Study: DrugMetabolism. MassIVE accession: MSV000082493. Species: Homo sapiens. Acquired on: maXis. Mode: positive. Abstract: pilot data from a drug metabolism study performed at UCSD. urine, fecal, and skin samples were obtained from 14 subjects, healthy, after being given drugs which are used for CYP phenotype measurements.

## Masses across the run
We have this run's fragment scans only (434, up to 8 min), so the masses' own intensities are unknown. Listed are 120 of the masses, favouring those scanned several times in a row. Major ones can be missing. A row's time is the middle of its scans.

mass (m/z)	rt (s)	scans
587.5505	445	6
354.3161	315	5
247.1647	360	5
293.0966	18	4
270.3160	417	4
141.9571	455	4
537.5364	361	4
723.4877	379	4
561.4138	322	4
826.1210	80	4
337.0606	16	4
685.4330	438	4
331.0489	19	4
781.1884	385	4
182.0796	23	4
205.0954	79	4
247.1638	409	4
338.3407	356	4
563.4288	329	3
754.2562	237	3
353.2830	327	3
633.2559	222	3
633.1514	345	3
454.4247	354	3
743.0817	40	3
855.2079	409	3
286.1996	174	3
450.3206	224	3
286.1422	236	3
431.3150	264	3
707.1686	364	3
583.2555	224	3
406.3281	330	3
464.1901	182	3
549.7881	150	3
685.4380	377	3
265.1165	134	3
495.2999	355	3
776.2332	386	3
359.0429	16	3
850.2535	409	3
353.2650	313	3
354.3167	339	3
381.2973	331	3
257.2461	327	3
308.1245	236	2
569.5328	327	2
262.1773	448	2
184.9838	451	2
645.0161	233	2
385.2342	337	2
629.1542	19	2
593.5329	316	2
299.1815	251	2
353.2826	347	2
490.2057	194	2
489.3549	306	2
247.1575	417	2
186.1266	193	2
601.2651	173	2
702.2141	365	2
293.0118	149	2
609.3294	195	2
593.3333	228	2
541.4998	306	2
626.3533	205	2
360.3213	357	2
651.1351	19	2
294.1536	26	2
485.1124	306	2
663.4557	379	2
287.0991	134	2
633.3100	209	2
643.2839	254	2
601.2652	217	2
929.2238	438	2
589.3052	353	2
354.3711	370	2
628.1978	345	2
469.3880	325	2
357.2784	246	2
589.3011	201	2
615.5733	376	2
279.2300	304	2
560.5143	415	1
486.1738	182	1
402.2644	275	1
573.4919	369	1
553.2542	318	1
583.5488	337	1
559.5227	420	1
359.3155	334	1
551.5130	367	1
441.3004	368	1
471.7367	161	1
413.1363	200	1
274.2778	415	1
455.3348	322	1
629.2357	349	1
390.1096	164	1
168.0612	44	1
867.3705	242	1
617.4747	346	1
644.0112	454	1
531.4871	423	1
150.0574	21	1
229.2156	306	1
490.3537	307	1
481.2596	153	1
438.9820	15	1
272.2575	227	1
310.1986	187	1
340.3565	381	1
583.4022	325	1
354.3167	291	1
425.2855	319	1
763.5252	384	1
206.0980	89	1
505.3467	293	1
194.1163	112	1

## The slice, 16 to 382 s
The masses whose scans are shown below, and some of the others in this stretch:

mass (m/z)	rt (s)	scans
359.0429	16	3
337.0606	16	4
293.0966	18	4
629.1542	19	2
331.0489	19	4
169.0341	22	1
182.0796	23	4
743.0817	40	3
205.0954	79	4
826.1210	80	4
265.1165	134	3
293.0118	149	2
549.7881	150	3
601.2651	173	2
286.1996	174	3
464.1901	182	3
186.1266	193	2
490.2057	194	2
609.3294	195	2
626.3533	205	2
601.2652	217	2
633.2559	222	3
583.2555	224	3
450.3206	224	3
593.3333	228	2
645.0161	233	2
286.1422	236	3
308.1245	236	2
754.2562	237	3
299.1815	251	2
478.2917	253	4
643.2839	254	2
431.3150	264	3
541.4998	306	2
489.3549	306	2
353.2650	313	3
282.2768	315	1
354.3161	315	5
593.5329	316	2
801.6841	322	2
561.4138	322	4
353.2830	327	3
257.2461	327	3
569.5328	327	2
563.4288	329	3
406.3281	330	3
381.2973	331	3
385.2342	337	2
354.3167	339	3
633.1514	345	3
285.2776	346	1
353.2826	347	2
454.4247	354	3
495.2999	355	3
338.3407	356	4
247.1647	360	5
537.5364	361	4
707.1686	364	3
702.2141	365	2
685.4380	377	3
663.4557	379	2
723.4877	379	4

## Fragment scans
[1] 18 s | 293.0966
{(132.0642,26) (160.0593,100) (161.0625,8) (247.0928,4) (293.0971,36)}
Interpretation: Best structure, with high confidence: EDTA, O=C(O)CN(CCN(CC(=O)O)CC(=O)O)CC(=O)O (C10H16N2O8, [M+H]+).
Ranked candidates for C10H16N2O8 [M+H]+: 0.94 EDTA, O=C(O)CN(CCN(CC(=O)O)CC(=O)O)CC(=O)O | 0.06 something else
Peak assignments: 132.0642 = C5H10NO3+ | 160.0593 = C6H10NO4+ (*CCN(CC(=O)O)CC(=O)O) | 247.0928 = C9H15N2O6+ loss of CH2O2 | 293.0971 = C10H17N2O8+ precursor

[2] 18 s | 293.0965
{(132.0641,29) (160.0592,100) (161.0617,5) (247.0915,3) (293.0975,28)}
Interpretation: Level 2: EDTA | C10H16N2O8 | [M+H]+ | O=C(O)CN(CCN(CC(=O)O)CC(=O)O)CC(=O)O.
Peak assignments: 132.0641 = C5H10NO3+ | 160.0592 = C6H10NO4+ (*CCN(CC(=O)O)CC(=O)O) | 247.0915 = C9H15N2O6+ loss of CH2O2 | 293.0975 = C10H17N2O8+ precursor

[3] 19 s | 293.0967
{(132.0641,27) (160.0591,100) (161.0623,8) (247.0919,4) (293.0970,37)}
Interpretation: Best structure, with high confidence: EDTA, O=C(O)CN(CCN(CC(=O)O)CC(=O)O)CC(=O)O (C10H16N2O8, [M+H]+). Class: Carboxylic acids and derivatives.
Ranked candidates for C10H16N2O8 [M+H]+: 0.94 EDTA, O=C(O)CN(CCN(CC(=O)O)CC(=O)O)CC(=O)O | 0.06 something else
Peak assignments: 132.0641 = C5H10NO3+ | 160.0591 = C6H10NO4+ (*CCN(CC(=O)O)CC(=O)O) | 293.0970 = C10H17N2O8+ precursor

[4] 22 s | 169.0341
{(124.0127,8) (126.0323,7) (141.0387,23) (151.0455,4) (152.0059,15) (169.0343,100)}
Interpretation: Likely Uric acid, O=c1[nH]c(=O)c2[nH]c(O)nc2[nH]1 (C5H4N4O3, [M+H]+). This scan alone may not settle the call.
Ranked candidates for C5H4N4O3 [M+H]+: 0.80 Uric acid, O=c1[nH]c(=O)c2[nH]c(O)nc2[nH]1 | 0.03 2,4-dihydro-1H-pyrazolo[4,3-d]pyrimidine-3,5,7-trione, O=c1[nH]c(=O)c2[nH][nH]c(=O)c2[nH]1 | 0.17 something else
Peak assignments: 124.0127 = C4H2N3O2+ loss of CH3NO | 141.0387 = C4H5N4O2+ loss of CO | 169.0343 = C5H5N4O3+ precursor

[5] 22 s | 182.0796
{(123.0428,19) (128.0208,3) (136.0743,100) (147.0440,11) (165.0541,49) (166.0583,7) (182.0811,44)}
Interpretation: Putatively Tyrosine (C9H11NO3, [M+H]+): NC(Cc1ccc(O)cc1)C(=O)O.
Peak assignments: 123.0428 = C7H7O2+ loss of C2H5NO | 136.0743 = C8H10NO+ loss of CH2O2 | 147.0440 = C9H7O2+ loss of H2O + NH3 | 165.0541 = C9H9O3+ loss of NH3 | 182.0811 = C9H12NO3+ precursor

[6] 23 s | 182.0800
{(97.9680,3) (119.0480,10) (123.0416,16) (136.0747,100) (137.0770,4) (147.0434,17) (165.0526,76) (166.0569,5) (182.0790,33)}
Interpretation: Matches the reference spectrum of Tyrosine. Formula C9H11NO3, ion [M+H]+, structure NC(Cc1ccc(O)cc1)C(=O)O. Regioisomers cannot be ruled out by MS2.
Peak assignments: 119.0480 = C8H7O+ loss of CH5NO2 | 136.0747 = C8H10NO+ loss of CH2O2 | 147.0434 = C9H7O2+ loss of H2O + NH3 | 165.0526 = C9H9O3+ loss of NH3 | 182.0790 = C9H12NO3+ precursor

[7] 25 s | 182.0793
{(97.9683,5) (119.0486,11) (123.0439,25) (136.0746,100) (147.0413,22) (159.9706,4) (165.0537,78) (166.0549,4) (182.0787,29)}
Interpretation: Putatively Tyrosine (C9H11NO3, [M+H]+): NC(Cc1ccc(O)cc1)C(=O)O.
Peak assignments: 119.0486 = C8H7O+ loss of CH5NO2 | 123.0439 = C7H7O2+ loss of C2H5NO | 136.0746 = C8H10NO+ loss of CH2O2 | 165.0537 = C9H9O3+ loss of NH3 | 182.0787 = C9H12NO3+ precursor

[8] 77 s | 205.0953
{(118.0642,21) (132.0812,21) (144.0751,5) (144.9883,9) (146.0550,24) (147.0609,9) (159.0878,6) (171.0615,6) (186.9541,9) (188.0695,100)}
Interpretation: C11H12N2O2, seen as [M+H]+. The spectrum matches Tryptophan, NC(Cc1c[nH]c2ccccc12)C(=O)O (MSI level 2). Ambiguous: O=C(O)CNCc1c[nH]c2ccccc12 fits too.
Peak assignments: 118.0642 = C8H8N+ loss of C3H5NO2 | 132.0812 = C9H10N+ loss of C2H3NO2 | 188.0695 = C11H10NO2+ loss of NH3

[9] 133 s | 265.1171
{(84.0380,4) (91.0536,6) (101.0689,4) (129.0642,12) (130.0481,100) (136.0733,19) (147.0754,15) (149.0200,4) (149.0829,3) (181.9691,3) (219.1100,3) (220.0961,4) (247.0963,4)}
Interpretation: Formula C13H16N2O4, ion [M+H]+. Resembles Phenylacetylglutamine (NC(=O)CCC(NC(=O)Cc1ccccc1)C(=O)O) but not peak for peak; possibly an isomer.
Peak assignments: 91.0536 = C7H7+ | 101.0689 = C4H9N2O+ | 129.0642 = C5H9N2O2+ | 130.0481 = C5H8NO3+ | 147.0754 = C5H11N2O3+

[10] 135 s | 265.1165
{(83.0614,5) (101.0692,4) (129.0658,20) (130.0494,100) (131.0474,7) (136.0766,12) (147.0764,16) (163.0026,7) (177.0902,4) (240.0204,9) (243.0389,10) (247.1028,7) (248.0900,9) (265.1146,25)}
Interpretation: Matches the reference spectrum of Phenylacetylglutamine. Formula C13H16N2O4, ion [M+H]+, structure NC(=O)CCC(NC(=O)Cc1ccccc1)C(=O)O.
Peak assignments: 101.0692 = C4H9N2O+ | 129.0658 = C5H9N2O2+ | 130.0494 = C5H8NO3+ (*C(CCC(N)=O)C(=O)O) | 136.0766 = C8H10NO+ (*NC(=O)Cc1ccccc1) | 147.0764 = C5H11N2O3+ (*NC(CCC(N)=O)C(=O)O) | 248.0900 = C13H14NO4+ loss of NH3 | 265.1146 = C13H17N2O4+ precursor

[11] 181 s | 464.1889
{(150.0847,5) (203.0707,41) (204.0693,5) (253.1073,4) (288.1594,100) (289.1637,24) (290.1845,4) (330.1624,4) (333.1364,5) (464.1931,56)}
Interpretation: C23H30NO9+; most likely C23H29NO9 as [M+H]+. No structure assigned.
Ranked candidates for C23H29NO9 [M+H]+: 0.20 COc1cc(C=CC=CC(=O)N2CCCCC2)ccc1OC1OC(C(=O)O)C(O)C(O)C1O (in silico) | 0.80 something else
Peak assignments: 203.0707 = C12H11O3+ | 288.1594 = C17H22NO3+ | 464.1931 = C23H30NO9+ precursor

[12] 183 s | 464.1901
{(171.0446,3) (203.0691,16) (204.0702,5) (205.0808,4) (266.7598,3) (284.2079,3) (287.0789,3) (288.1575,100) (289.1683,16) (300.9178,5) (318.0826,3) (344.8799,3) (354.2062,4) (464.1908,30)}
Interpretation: C23H30NO9+; most likely C23H29NO9 as [M+H]+. No structure assigned.
Ranked candidates for C23H29NO9 [M+H]+: 0.20 COc1cc(C=CC=CC(=O)N2CCCCC2)ccc1OC1OC(C(=O)O)C(O)C(O)C1O (in silico) | 0.80 something else
Peak assignments: 203.0691 = C12H11O3+ | 288.1575 = C17H22NO3+ | 464.1908 = C23H30NO9+ precursor

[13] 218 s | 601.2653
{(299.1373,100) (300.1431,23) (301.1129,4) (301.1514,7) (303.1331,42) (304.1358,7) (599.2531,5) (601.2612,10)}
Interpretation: C33H37N4O7+; most likely C33H36N4O7 as [M+H]+. No structure assigned.
Peak assignments: 299.1373 = C17H19N2O3+ | 301.1129 = C11H17N4O6+ | 303.1331 = C16H19N2O4+ | 601.2612 = C33H37N4O7+ precursor

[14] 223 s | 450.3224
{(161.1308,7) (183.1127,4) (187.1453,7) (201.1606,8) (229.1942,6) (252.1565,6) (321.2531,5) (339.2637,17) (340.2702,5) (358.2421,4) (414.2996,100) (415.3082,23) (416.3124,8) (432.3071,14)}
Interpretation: C26H43NO5, [M+H]+: Glycoursodeoxycholic acid or an isomer (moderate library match). CC(CCC(O)=NCC(=O)O)C1CCC2C3C(O)CC4CC(O)CCC4(C)C3CCC12C Alternative with the same formula: Glycohyodeoxycholic acid (CC(CCC(=O)NCC(=O)O)C1CCC2C3CC(O)C4CC(O)CCC4(C)C3CCC12C).
Peak assignments: 161.1308 = C12H17+ | 187.1453 = C14H19+ | 229.1942 = C17H25+ | 252.1565 = C14H22NO3+ | 321.2531 = C24H33+ | 339.2637 = C24H35O+ | 414.2996 = C26H40NO3+ loss of 2 H2O | 432.3071 = C26H42NO4+ loss of H2O

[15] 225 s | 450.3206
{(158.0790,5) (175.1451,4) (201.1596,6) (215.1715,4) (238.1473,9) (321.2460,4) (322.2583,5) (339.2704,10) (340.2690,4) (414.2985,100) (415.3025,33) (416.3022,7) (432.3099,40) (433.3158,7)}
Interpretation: [M+H]+ of C26H43NO5. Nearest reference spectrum Glycoursodeoxycholic acid, CC(CCC(O)=NCC(=O)O)C1CCC2C3C(O)CC4CC(O)CCC4(C)C3CCC12C; the fit is partial, so an isomer is as likely. The isomer Glycohyodeoxycholic acid (CC(CCC(=O)NCC(=O)O)C1CCC2C3CC(O)C4CC(O)CCC4(C)C3CCC12C) fits about as well.
Peak assignments: 158.0790 = C7H12NO3+ | 414.2985 = C26H40NO3+ loss of 2 H2O | 432.3099 = C26H42NO4+ loss of H2O

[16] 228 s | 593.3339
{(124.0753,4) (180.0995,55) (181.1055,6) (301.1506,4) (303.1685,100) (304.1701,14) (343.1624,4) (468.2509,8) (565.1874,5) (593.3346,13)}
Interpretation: C33H45N4O6+; most likely C33H44N4O6 as [M+H]+. No structure assigned.
Ranked candidates for C33H44N4O6 [M+H]+: 0.47 Urobilinogen, CCC1=C(C)C(Cc2[nH]c(Cc3[nH]c(CC4NC(=O)C(C)=C4CC)c(C)c3CCC(=O)O)c(CCC(=O)O)c2C)NC1=O | 0.14 CCC1=C(C)C(Cc2[nH]c(Cc3[nH]c(CC4NC(=O)C(CC)=C4C)c(C)c3CCC(=O)O)c(CCC(=O)O)c2C)NC1=O | 0.39 something else
Peak assignments: 124.0753 = C7H10NO+ | 303.1685 = C17H23N2O3+ | 593.3346 = C33H45N4O6+ precursor

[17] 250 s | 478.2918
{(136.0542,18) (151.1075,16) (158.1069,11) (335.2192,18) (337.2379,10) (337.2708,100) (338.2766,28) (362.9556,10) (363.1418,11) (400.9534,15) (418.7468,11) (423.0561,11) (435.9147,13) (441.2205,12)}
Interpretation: Fragments are those of a lysophosphatidylethanolamine. Mass fits LPE 18:2, C23H44NO7P, as [M+H]+.
Peak assignments: 335.2192 = C20H31O4+ | 337.2379 = C20H33O4+ | 337.2708 = C21H37O3+

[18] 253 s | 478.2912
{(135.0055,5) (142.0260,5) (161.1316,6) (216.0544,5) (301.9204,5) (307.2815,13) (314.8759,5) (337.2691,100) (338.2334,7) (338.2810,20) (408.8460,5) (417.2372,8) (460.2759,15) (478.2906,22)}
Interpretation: Fragments are those of a lysophosphatidylethanolamine. Mass fits LPE 18:2, C23H44NO7P, as [M+H]+.
Peak assignments: 142.0260 = C2H9NO4P+ | 161.1316 = C12H17+ | 337.2691 = C21H37O3+ | 338.2334 = C19H32NO4+ | 338.2810 = C17H41NO3P+ | 417.2372 = C21H38O6P+ loss of C2H7NO | 460.2759 = C23H43NO6P+ loss of H2O | 478.2906 = C23H45NO7P+ precursor

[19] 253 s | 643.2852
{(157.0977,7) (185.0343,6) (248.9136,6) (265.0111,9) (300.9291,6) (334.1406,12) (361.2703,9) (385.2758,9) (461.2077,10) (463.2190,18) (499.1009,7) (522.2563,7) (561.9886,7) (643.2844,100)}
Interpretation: Neutral losses: C6H12O6 to 463.2190.

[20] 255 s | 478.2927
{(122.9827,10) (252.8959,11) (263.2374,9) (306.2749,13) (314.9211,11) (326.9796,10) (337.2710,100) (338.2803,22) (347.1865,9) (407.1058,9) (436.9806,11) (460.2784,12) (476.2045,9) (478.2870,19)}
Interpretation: [M+H]+ of LPE 18:2, C23H44NO7P (rule-based lipid annotation).
Peak assignments: 122.9827 = C2H4O4P+ | 263.2374 = C18H31O+ | 306.2749 = C20H36NO+ | 337.2710 = C21H37O3+ | 338.2803 = C17H41NO3P+ | 460.2784 = C23H43NO6P+ loss of H2O | 478.2870 = C23H45NO7P+ precursor

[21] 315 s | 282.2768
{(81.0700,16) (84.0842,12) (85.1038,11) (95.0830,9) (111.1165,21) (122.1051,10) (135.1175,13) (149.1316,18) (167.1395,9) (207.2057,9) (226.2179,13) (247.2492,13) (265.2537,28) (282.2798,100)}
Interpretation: Best ion formula, uncertain: C18H36NO+.
Peak assignments: 81.0700 = C6H9+ | 111.1165 = C8H15+ | 135.1175 = C10H15+ | 149.1316 = C11H17+ | 226.2179 = C14H28NO+ loss of C4H8 | 265.2537 = C18H33O+ loss of NH3 | 282.2798 = C18H36NO+ precursor

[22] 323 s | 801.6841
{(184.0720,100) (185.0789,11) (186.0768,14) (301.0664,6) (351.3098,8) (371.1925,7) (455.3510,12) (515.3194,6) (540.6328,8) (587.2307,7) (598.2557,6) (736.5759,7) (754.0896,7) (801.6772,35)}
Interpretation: Level 3: SM 41:1;O2 | C46H93N2O6P | [M+H]+.
Peak assignments: 184.0720 = C5H15NO4P+ | 801.6772 = C46H94N2O6P+ precursor

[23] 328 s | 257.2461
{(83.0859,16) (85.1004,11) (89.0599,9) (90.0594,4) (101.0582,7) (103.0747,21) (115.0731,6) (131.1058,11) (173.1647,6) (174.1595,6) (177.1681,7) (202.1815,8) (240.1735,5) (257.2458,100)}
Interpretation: C16H33O2+; most likely C16H32O2 as [M+H]+. No structure assigned. Class: Fatty Acyls.
Ranked candidates for C16H32O2 [M+H]+: 0.27 Methyl pentadecanoate, CCCCCCCCCCCCCCC(=O)OC | 0.04 Tetradecyl acetate, CCCCCCCCCCCCCCOC(C)=O | 0.04 Palmitic acid, CCCCCCCCCCCCCCCC(=O)O | 0.03 9,13-dimethyltetradecanoic acid, CC(C)CCCC(C)CCCCCCCC(=O)O | 0.62 something else
Peak assignments: 83.0859 = C6H11+ | 85.1004 = C6H13+ | 101.0582 = C5H9O2+ | 103.0747 = C5H11O2+ | 131.1058 = C7H15O2+ | 257.2458 = C16H33O2+ precursor

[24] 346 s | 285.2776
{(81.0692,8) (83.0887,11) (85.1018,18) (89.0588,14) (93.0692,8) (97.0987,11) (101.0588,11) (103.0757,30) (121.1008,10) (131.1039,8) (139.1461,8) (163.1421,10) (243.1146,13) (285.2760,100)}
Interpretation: Composition C18H37O2+; not identified further.

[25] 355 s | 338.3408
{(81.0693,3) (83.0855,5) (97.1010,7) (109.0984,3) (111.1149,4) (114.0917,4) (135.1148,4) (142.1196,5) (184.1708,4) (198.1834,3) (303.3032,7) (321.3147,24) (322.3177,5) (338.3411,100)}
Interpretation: C22H44NO+; most likely C22H43NO as [M+H]+. No structure assigned. Class: Fatty Acyls.
Peak assignments: 81.0693 = C6H9+ | 83.0855 = C6H11+ | 97.1010 = C7H13+ | 111.1149 = C8H15+ | 114.0917 = C6H12NO+ | 135.1148 = C10H15+ | 198.1834 = C12H24NO+ | 303.3032 = C22H39+ loss of H2O + NH3 | 321.3147 = C22H41O+ loss of NH3 | 338.3411 = C22H44NO+ precursor

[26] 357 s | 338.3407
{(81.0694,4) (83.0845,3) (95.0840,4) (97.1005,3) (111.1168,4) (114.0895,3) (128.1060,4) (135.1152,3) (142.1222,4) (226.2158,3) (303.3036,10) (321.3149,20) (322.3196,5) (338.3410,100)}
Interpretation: [M+H]+ of FA 22:1 amide, C22H43NO; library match, given at the level the spectrum supports.
Peak assignments: 81.0694 = C6H9+ | 83.0845 = C6H11+ | 95.0840 = C7H11+ | 97.1005 = C7H13+ | 111.1168 = C8H15+ | 114.0895 = C6H12NO+ | 128.1060 = C7H14NO+ | 135.1152 = C10H15+ | 142.1222 = C8H16NO+ | 226.2158 = C14H28NO+ | 303.3036 = C22H39+ loss of H2O + NH3 | 321.3149 = C22H41O+ loss of NH3 | 338.3410 = C22H44NO+ precursor

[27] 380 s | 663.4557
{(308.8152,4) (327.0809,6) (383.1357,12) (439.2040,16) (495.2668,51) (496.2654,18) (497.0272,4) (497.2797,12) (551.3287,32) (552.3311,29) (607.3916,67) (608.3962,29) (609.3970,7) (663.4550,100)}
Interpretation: [M+H]+ of C42H63O4P. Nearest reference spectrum Tris(2,4-di-tert-butylphenyl)phosphate, CC(C)(C)c1ccc(OP(=O)(Oc2ccc(C(C)(C)C)cc2C(C)(C)C)Oc2ccc(C(C)(C)C)cc2C(C)(C)C)c(C(C)(C)C)c1; the fit is partial, so an isomer is as likely.
Peak assignments: 383.1357 = C22H24O4P+ | 439.2040 = C26H32O4P+ | 495.2668 = C30H40O4P+ | 551.3287 = C34H48O4P+ | 607.3916 = C38H56O4P+ loss of C4H8 | 663.4550 = C42H64O4P+ precursor

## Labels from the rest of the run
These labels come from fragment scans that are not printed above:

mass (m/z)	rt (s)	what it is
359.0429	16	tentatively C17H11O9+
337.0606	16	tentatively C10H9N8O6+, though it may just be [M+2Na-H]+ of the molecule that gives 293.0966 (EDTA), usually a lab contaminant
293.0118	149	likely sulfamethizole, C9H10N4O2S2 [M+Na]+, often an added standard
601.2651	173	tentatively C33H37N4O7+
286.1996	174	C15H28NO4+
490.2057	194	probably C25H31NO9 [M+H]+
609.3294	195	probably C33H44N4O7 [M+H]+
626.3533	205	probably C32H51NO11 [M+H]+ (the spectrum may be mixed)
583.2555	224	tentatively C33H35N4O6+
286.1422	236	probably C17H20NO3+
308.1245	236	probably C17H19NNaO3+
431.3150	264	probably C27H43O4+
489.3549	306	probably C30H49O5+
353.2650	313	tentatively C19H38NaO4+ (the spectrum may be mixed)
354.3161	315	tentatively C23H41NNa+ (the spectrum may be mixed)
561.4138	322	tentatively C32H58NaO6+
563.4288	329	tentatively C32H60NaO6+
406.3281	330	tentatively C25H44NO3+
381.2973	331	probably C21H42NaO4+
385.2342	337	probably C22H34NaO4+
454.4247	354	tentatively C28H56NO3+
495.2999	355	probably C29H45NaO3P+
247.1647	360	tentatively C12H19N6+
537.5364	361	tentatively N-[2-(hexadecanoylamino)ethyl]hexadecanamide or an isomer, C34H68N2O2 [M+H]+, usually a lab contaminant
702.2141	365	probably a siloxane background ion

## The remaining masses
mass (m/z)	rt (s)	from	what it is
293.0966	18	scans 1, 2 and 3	EDTA, C10H16N2O8 [M+H]+, usually a lab contaminant
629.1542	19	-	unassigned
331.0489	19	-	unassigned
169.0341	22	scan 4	likely Uric acid, C5H4N4O3 [M+H]+
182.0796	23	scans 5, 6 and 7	putatively Tyrosine, C9H11NO3 [M+H]+
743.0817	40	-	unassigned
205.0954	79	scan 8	putatively Tryptophan or an isomer, C11H12N2O2 [M+H]+
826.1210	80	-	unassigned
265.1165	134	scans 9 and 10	putatively Phenylacetylglutamine, C13H16N2O4 [M+H]+
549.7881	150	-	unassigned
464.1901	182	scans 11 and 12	probably C23H29NO9 [M+H]+
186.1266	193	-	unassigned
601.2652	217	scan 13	probably C33H36N4O7 [M+H]+
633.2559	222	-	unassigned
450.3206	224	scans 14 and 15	tentatively Glycoursodeoxycholic acid or an isomer, C26H43NO5 [M+H]+
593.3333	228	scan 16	probably C33H44N4O6 [M+H]+
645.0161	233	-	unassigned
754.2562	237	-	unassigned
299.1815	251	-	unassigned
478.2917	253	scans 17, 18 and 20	LPE 18:2, C23H44NO7P [M+H]+
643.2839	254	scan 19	unassigned
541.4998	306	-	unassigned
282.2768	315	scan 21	tentatively C18H36NO+
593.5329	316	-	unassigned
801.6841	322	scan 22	SM 41:1;O2, C46H93N2O6P [M+H]+
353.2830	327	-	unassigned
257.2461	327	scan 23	probably C16H32O2 [M+H]+
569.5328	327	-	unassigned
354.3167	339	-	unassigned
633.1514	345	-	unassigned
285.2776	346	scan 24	probably C18H37O2+
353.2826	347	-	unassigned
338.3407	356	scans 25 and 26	putatively FA 22:1 amide, C22H43NO [M+H]+, usually a lab contaminant
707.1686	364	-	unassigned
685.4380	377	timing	probably [M+Na]+ of the molecule that gives 663.4557 (tentatively Tris(2,4-di-tert-butylphenyl)phosphate or an isomer), usually a lab contaminant
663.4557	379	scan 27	tentatively Tris(2,4-di-tert-butylphenyl)phosphate or an isomer, C42H63O4P [M+H]+, usually a lab contaminant
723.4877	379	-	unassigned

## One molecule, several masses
- At 379 s, 2 masses probably come from one molecule, tentatively Tris(2,4-di-tert-butylphenyl)phosphate or an isomer (C42H63O4P), usually a lab contaminant: 663.4557 [M+H]+ and 685.4380 [M+Na]+.